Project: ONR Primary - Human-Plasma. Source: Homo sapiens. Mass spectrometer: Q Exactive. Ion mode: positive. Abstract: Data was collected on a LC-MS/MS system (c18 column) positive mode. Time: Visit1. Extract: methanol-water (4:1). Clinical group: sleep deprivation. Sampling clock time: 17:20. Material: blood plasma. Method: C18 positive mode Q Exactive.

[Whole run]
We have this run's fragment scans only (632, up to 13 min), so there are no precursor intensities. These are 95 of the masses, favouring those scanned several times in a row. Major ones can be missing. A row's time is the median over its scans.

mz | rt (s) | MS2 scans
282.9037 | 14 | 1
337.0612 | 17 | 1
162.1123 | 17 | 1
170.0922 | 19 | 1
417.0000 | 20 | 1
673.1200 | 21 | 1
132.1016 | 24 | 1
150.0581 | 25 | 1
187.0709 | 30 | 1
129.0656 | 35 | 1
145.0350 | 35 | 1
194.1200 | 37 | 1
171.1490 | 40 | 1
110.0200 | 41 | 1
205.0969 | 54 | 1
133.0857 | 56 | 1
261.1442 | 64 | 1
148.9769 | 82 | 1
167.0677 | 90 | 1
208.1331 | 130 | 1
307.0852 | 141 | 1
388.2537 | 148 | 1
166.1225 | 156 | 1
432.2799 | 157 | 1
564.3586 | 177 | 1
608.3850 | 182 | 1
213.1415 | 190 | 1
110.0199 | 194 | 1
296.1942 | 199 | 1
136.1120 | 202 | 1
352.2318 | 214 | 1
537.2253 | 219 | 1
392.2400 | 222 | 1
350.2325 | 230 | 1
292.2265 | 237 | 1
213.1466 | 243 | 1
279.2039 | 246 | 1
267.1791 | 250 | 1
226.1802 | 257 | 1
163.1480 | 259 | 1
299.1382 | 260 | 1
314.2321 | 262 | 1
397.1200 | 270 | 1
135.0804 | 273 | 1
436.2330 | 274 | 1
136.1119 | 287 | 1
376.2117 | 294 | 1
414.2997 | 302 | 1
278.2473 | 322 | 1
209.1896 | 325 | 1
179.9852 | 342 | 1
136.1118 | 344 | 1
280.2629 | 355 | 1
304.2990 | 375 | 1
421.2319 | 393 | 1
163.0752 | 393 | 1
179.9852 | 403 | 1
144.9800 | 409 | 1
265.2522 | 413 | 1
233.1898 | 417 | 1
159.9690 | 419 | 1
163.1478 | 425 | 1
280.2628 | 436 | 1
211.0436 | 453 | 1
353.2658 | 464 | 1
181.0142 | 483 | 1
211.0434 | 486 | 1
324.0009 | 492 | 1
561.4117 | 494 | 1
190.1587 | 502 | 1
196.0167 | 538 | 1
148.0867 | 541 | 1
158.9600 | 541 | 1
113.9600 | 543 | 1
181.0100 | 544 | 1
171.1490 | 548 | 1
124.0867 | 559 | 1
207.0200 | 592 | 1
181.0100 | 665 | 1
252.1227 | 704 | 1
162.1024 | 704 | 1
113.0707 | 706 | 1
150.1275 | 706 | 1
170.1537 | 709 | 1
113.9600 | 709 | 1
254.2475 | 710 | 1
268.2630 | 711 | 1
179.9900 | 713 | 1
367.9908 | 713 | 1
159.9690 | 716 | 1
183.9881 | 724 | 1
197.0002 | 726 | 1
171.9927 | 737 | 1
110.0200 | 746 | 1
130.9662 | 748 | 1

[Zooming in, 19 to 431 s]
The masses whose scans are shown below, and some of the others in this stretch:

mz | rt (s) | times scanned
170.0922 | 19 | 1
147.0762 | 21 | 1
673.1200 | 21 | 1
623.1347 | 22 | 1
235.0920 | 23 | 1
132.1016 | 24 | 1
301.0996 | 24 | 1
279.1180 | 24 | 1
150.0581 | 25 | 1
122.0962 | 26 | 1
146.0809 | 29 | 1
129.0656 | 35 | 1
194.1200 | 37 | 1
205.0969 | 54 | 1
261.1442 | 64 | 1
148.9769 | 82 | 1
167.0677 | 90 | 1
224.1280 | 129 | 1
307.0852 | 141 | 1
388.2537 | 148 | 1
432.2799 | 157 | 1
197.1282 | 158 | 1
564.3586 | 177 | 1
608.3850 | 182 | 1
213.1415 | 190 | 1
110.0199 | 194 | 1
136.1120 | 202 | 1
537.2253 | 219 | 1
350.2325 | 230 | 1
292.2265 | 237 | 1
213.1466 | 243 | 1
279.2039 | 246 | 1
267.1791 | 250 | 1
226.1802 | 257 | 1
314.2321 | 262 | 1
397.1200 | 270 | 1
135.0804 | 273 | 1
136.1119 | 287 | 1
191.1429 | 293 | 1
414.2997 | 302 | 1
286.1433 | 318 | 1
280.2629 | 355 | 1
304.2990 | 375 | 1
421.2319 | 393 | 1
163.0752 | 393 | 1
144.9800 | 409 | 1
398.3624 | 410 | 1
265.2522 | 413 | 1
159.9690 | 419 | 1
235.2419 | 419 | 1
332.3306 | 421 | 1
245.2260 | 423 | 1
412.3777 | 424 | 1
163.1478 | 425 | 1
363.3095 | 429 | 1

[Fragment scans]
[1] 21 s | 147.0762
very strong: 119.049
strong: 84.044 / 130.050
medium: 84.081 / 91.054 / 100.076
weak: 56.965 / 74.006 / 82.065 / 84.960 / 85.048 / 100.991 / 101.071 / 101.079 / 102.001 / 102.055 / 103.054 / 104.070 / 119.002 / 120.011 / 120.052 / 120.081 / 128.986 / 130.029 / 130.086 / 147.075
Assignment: The ion is C5H11N2O3+.

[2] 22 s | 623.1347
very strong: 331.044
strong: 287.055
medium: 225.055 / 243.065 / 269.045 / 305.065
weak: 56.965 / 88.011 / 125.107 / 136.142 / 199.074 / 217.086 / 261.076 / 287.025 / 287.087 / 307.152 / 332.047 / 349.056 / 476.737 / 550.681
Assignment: Formula candidates: C26H27N2O16+, score 0.33. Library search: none.

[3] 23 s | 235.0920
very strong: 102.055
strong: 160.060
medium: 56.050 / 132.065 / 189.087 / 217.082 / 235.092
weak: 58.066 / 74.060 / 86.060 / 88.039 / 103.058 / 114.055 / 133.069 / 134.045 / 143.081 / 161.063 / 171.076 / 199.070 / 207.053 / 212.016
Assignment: Likely Ethylenediaminetriacetic acid, O=C(O)CNCCN(CC(=O)O)CC(=O)O (C8H14N2O6, [M+H]+). Likely class: Carboxylic acids and derivatives.
Ranked candidates for C8H14N2O6 [M+H]+: Ethylenediaminetriacetic acid, O=C(O)CNCCN(CC(=O)O)CC(=O)O, p=0.71 | other, p=0.29
Peak assignments: 56.050: C3H6N+ | 102.055: C4H8NO2+ (*CCNCC(=O)O) | 132.065: C5H10NO3+ | 160.060: C6H10NO4+ (*CCN(CC(=O)O)CC(=O)O) | 189.087: C7H13N2O4+ (CH2O2 lost) | 217.082: C8H13N2O5+ (H2O lost) | 235.092: precursor

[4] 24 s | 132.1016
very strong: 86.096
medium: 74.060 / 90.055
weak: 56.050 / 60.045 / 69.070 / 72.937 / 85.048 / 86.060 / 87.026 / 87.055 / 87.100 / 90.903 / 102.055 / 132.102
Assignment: Tentatively Leucine, CC(C)CC(N)C(=O)O or a related isomer (C6H13NO2, [M+H]+). Likely class: Carboxylic acids and derivatives.
Peak assignments: 56.050: C3H6N+ (C3H8O2 lost) | 74.060: C3H8NO+ (C3H6O lost) | 86.060: C4H8NO+ (C2H6O lost) | 86.096: C5H12N+ (CH2O2 lost) | 90.055: C3H8NO2+ (C3H6 lost) | 102.055: C4H8NO2+ (C2H6 lost) | 132.102: precursor

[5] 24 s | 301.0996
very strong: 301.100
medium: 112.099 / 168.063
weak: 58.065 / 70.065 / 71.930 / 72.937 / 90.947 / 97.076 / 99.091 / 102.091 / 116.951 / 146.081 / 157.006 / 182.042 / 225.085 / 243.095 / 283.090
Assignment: Tentatively Hydroxyethylethylenediaminetriacetic acid, O=C(O)CN(CCO)CCN(CC(=O)O)CC(=O)O (C10H18N2O7, [M+Na]+). Likely class: Carboxylic acids and derivatives.
Ranked candidates for C10H18N2O7 [M+Na]+: Hydroxyethylethylenediaminetriacetic acid, O=C(O)CN(CCO)CCN(CC(=O)O)CC(=O)O, p=0.65 | O=CC(O)N(CCN(CCO)CC(=O)O)CC(=O)O, p=0.09 | other, p=0.26
Peak assignments: 58.065: C3H8N+ | 70.065: C4H8N+ | 97.076: C5H9N2+ | 99.091: C5H11N2+ | 102.091: C5H12NO+ | 146.081: C6H12NO3+ | 168.063: C6H11NNaO3+ | 182.042: C6H9NNaO4+ | 225.085: C8H14N2NaO4+ (C2H4O3 lost) | 243.095: C8H16N2NaO5+ (C2H2O2 lost) | 283.090: C10H16N2NaO6+ (H2O lost) | 301.100: precursor

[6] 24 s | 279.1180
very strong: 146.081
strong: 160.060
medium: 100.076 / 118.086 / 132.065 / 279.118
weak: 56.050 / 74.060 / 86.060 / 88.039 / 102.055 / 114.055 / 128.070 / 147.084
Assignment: Comes out with scan 5, and together they fit one molecule, C10H18N2O7, as [M+Na]+ there and [M+H]+ here. Likely Hydroxyethylethylenediaminetriacetic acid, O=C(O)CN(CCO)CCN(CC(=O)O)CC(=O)O (C10H18N2O7, [M+H]+).
Ranked candidates for C10H18N2O7 [M+H]+: Hydroxyethylethylenediaminetriacetic acid, O=C(O)CN(CCO)CCN(CC(=O)O)CC(=O)O, p=0.80 | other, p=0.20
Peak assignments: 56.050: C3H6N+ | 74.060: C3H8NO+ | 100.076: C5H10NO+ | 118.086: C5H12NO2+ | 132.065: C5H10NO3+ (*CN(CCO)CC(=O)O) | 146.081: C6H12NO3+ (*CCN(CCO)CC(=O)O) | 160.060: C6H10NO4+ (*CCN(CC(=O)O)CC(=O)O) | 279.118: precursor

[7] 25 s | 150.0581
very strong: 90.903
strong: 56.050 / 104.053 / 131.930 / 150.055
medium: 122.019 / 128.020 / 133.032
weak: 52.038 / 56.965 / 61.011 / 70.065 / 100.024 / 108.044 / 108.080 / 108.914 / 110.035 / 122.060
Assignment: Methionine, CSCCC(N)C(=O)O; C5H11NO2S, [M+H]+. No standard was run.

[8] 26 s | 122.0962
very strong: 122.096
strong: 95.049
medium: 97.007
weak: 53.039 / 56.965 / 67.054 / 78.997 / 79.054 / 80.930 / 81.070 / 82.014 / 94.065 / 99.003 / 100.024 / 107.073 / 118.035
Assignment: The ion is C8H12N+.

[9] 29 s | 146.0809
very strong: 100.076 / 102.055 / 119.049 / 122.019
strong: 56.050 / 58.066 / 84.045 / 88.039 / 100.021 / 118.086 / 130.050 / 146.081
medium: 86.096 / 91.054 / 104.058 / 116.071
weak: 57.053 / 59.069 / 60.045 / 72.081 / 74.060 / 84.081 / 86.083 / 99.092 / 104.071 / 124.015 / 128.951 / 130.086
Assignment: The ion is C6H12NO3+.
Peak assignments: 56.050: C3H6N+ (C3H6O3 lost) | 58.066: C3H8N+ (C3H4O3 lost) | 60.045: C2H6NO+ (C4H6O2 lost) | 72.081: C4H10N+ (C2H2O3 lost) | 74.060: C3H8NO+ (C3H4O2 lost) | 84.045: C4H6NO+ (C2H6O2 lost) | 84.081: C5H10N+ (CH2O3 lost) | 88.039: C3H6NO2+ (C3H6O lost) | 100.076: C5H10NO+ (CH2O2 lost) | 102.055: C4H8NO2+ (C2H4O lost) | 104.071: C4H10NO2+ (C2H2O lost) | 116.071: C5H10NO2+ (CH2O lost) | 118.086: C5H12NO2+ (CO lost) | 130.050: C5H8NO3+ (CH4 lost) | 146.081: precursor

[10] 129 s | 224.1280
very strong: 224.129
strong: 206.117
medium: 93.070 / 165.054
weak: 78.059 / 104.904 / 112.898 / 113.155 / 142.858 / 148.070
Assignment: The ion is C12H18NO3+.
Peak assignments: 93.070: C7H9+ | 165.054: C9H9O3+ (C3H9N lost) | 206.117: C12H16NO2+ (H2O lost) | 224.129: precursor

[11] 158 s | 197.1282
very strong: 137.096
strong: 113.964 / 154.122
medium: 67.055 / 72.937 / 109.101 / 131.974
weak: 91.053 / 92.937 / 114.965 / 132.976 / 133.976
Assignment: The ion is C10H17N2O2+.
Peak assignments: 67.055: C5H7+ | 91.053: C7H7+ | 109.101: C8H13+ (C2H4N2O2 lost) | 137.096: C9H13O+ (CH4N2O lost) | 154.122: C9H16NO+ (HNCO lost)

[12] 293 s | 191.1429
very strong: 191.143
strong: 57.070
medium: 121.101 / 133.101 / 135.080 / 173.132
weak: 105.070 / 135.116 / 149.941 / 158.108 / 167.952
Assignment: The ion is C13H19O+.
Peak assignments: 57.070: C4H9+ | 105.070: C8H9+ (C5H10O lost) | 121.101: C9H13+ (C4H6O lost) | 133.101: C10H13+ (C3H6O lost) | 135.080: C9H11O+ (C4H8 lost) | 135.116: C10H15+ (C3H4O lost) | 158.108: C12H14+• | 173.132: C13H17+ (H2O lost) | 191.143: precursor

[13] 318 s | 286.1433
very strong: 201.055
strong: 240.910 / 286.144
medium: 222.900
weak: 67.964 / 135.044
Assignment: The ion is C17H20NO3+.
Peak assignments: 135.044: C8H7O2+ | 201.055: C12H9O3+ (C5H11N lost) | 286.144: precursor

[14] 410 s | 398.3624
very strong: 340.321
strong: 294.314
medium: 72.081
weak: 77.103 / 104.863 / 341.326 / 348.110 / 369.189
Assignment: The ion is C24H48NO3+.
Peak assignments: 72.081: C4H10N+ | 340.321: C21H42NO2+ (C3H6O lost)

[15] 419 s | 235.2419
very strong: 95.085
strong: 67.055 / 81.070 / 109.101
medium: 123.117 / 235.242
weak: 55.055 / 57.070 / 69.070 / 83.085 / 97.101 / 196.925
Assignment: The ion is C17H31+.
Ranked candidates: heptadeca-8,10-dien-7-ol, CCCCCCC=CC=CC(O)CCCCCC as [M+H-H2O]+, p=0.14 | heptadeca-9,11-dien-8-ol, CCCCCC=CC=CC(O)CCCCCCC as [M+H-H2O]+, p=0.14 | heptadeca-7,9-dien-6-ol, CCCCCCCC=CC=CC(O)CCCCC as [M+H-H2O]+, p=0.13 | 3Z,6Z,9Z-Heptadecatriene, CCC=CCC=CCC=CCCCCCCC as [M+H]+, p=0.08 | other, p=0.51
Peak assignments: 55.055: C4H7+ | 57.070: C4H9+ | 67.055: C5H7+ | 69.070: C5H9+ | 81.070: C6H9+ | 83.085: C6H11+ | 95.085: C7H11+ | 97.101: C7H13+ | 109.101: C8H13+ | 123.117: C9H15+ | 235.242: precursor

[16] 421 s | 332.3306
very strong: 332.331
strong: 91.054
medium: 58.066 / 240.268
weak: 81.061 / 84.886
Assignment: [M]+ of C23H42N: Benzyl-dimethyl-tetradecylammonium, CCCCCCCCCCCCCC[N+](C)(C)Cc1ccccc1, or an isomer much like it. Likely class: Benzene and substituted derivatives.
Peak assignments: 58.066: C3H8N+ | 91.054: C7H7+ | 240.268: C16H34N+ (C7H8 lost) | 332.331: precursor

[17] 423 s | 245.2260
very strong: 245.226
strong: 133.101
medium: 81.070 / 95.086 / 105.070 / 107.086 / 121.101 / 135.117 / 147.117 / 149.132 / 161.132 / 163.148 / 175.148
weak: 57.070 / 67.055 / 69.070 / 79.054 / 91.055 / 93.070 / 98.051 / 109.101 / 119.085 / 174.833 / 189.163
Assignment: The ion is C18H29+.
Peak assignments: 57.070: C4H9+ | 67.055: C5H7+ | 69.070: C5H9+ | 79.054: C6H7+ | 81.070: C6H9+ | 91.055: C7H7+ | 93.070: C7H9+ | 95.086: C7H11+ | 105.070: C8H9+ | 107.086: C8H11+ | 109.101: C8H13+ | 119.085: C9H11+ | 121.101: C9H13+ | 133.101: C10H13+ | 135.117: C10H15+ | 147.117: C11H15+ (C7H14 lost) | 149.132: C11H17+ (C7H12 lost) | 161.132: C12H17+ (C6H12 lost) | 163.148: C12H19+ (C6H10 lost) | 175.148: C13H19+ (C5H10 lost) | 189.163: C14H21+ (C4H8 lost) | 245.226: precursor

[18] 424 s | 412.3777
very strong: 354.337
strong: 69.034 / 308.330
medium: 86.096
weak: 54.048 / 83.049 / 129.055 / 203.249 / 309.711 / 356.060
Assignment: Ion C25H50NO3+, likely [M+H]+ of C25H49NO3; structure open.
Peak assignments: 69.034: C4H5O+ | 83.049: C5H7O+ | 86.096: C5H12N+ | 129.055: C6H9O3+ | 308.330: C21H42N+ | 354.337: C22H44NO2+ (C3H6O lost)

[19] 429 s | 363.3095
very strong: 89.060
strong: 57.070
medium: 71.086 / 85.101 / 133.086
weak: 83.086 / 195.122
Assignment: [M+H]+ of C20H42O5. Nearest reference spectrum 3,6,9,12-Tetraoxatetracosan-1-ol, CCCCCCCCCCCCOCCOCCOCCOCCO; the fit is partial, so an isomer is as likely. The spectrum does not place double bonds or branches.
Peak assignments: 57.070: C4H9+ | 71.086: C5H11+ | 83.086: C6H11+ | 85.101: C6H13+ | 195.122: C8H19O5+

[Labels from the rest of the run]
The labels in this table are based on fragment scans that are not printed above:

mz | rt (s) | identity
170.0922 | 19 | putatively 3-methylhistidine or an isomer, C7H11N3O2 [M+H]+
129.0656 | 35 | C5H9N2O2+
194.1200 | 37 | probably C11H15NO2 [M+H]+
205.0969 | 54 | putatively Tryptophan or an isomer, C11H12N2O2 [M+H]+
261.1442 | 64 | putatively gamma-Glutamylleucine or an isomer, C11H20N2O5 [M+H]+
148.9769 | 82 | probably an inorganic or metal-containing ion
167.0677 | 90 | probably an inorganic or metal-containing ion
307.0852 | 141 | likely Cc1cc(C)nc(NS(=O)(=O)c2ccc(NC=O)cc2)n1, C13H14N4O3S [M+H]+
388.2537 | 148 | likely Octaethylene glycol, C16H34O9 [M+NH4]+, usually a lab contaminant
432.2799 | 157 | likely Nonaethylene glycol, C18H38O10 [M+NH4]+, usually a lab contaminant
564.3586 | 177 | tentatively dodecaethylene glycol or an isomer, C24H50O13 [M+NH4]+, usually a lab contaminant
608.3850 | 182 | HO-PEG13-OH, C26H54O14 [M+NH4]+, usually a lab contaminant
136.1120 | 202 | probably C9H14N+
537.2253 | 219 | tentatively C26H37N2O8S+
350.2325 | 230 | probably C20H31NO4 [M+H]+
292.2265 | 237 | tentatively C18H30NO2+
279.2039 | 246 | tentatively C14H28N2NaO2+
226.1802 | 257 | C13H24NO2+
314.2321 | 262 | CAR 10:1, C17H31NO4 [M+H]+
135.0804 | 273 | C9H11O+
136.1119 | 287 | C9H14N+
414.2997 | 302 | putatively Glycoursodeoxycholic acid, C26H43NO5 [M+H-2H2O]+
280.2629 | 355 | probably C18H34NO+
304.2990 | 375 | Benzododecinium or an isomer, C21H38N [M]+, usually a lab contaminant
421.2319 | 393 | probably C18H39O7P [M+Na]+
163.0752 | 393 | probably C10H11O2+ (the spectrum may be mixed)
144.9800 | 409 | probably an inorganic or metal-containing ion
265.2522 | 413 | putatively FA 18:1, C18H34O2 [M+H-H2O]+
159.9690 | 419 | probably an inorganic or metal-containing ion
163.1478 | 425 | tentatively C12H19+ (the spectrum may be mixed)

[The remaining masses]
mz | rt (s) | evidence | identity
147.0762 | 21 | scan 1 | probably C5H11N2O3+
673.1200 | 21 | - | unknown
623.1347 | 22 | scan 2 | unknown
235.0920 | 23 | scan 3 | likely Ethylenediaminetriacetic acid, C8H14N2O6 [M+H]+
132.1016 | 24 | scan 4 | tentatively Leucine or an isomer, C6H13NO2 [M+H]+
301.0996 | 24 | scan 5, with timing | probably [M+Na]+ of the molecule that gives 279.1180 (likely Hydroxyethylethylenediaminetriacetic acid), usually a lab contaminant
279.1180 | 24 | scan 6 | likely Hydroxyethylethylenediaminetriacetic acid, C10H18N2O7 [M+H]+, usually a lab contaminant
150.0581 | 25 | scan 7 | likely Methionine, C5H11NO2S [M+H]+
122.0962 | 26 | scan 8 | probably C8H12N+
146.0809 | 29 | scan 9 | C6H12NO3+
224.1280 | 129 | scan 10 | C12H18NO3+
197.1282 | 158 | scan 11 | C10H17N2O2+
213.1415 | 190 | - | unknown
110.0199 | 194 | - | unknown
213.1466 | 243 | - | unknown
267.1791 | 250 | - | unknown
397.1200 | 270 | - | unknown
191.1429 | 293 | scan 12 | C13H19O+
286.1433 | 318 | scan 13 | C17H20NO3+
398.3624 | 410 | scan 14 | C24H48NO3+
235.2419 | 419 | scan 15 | C17H31+
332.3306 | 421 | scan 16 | Benzyl-dimethyl-tetradecylammonium or an isomer, C23H42N [M]+, usually a lab contaminant
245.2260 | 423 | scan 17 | C18H29+
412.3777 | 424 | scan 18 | probably C25H49NO3 [M+H]+
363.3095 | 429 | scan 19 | tentatively 3,6,9,12-Tetraoxatetracosan-1-ol or an isomer, C20H42O5 [M+H]+, usually a lab contaminant

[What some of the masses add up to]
- At 24 s, 2 masses probably come from one molecule, likely Hydroxyethylethylenediaminetriacetic acid (C10H18N2O7), usually a lab contaminant: 279.1180 [M+H]+ and 301.0996 [M+Na]+.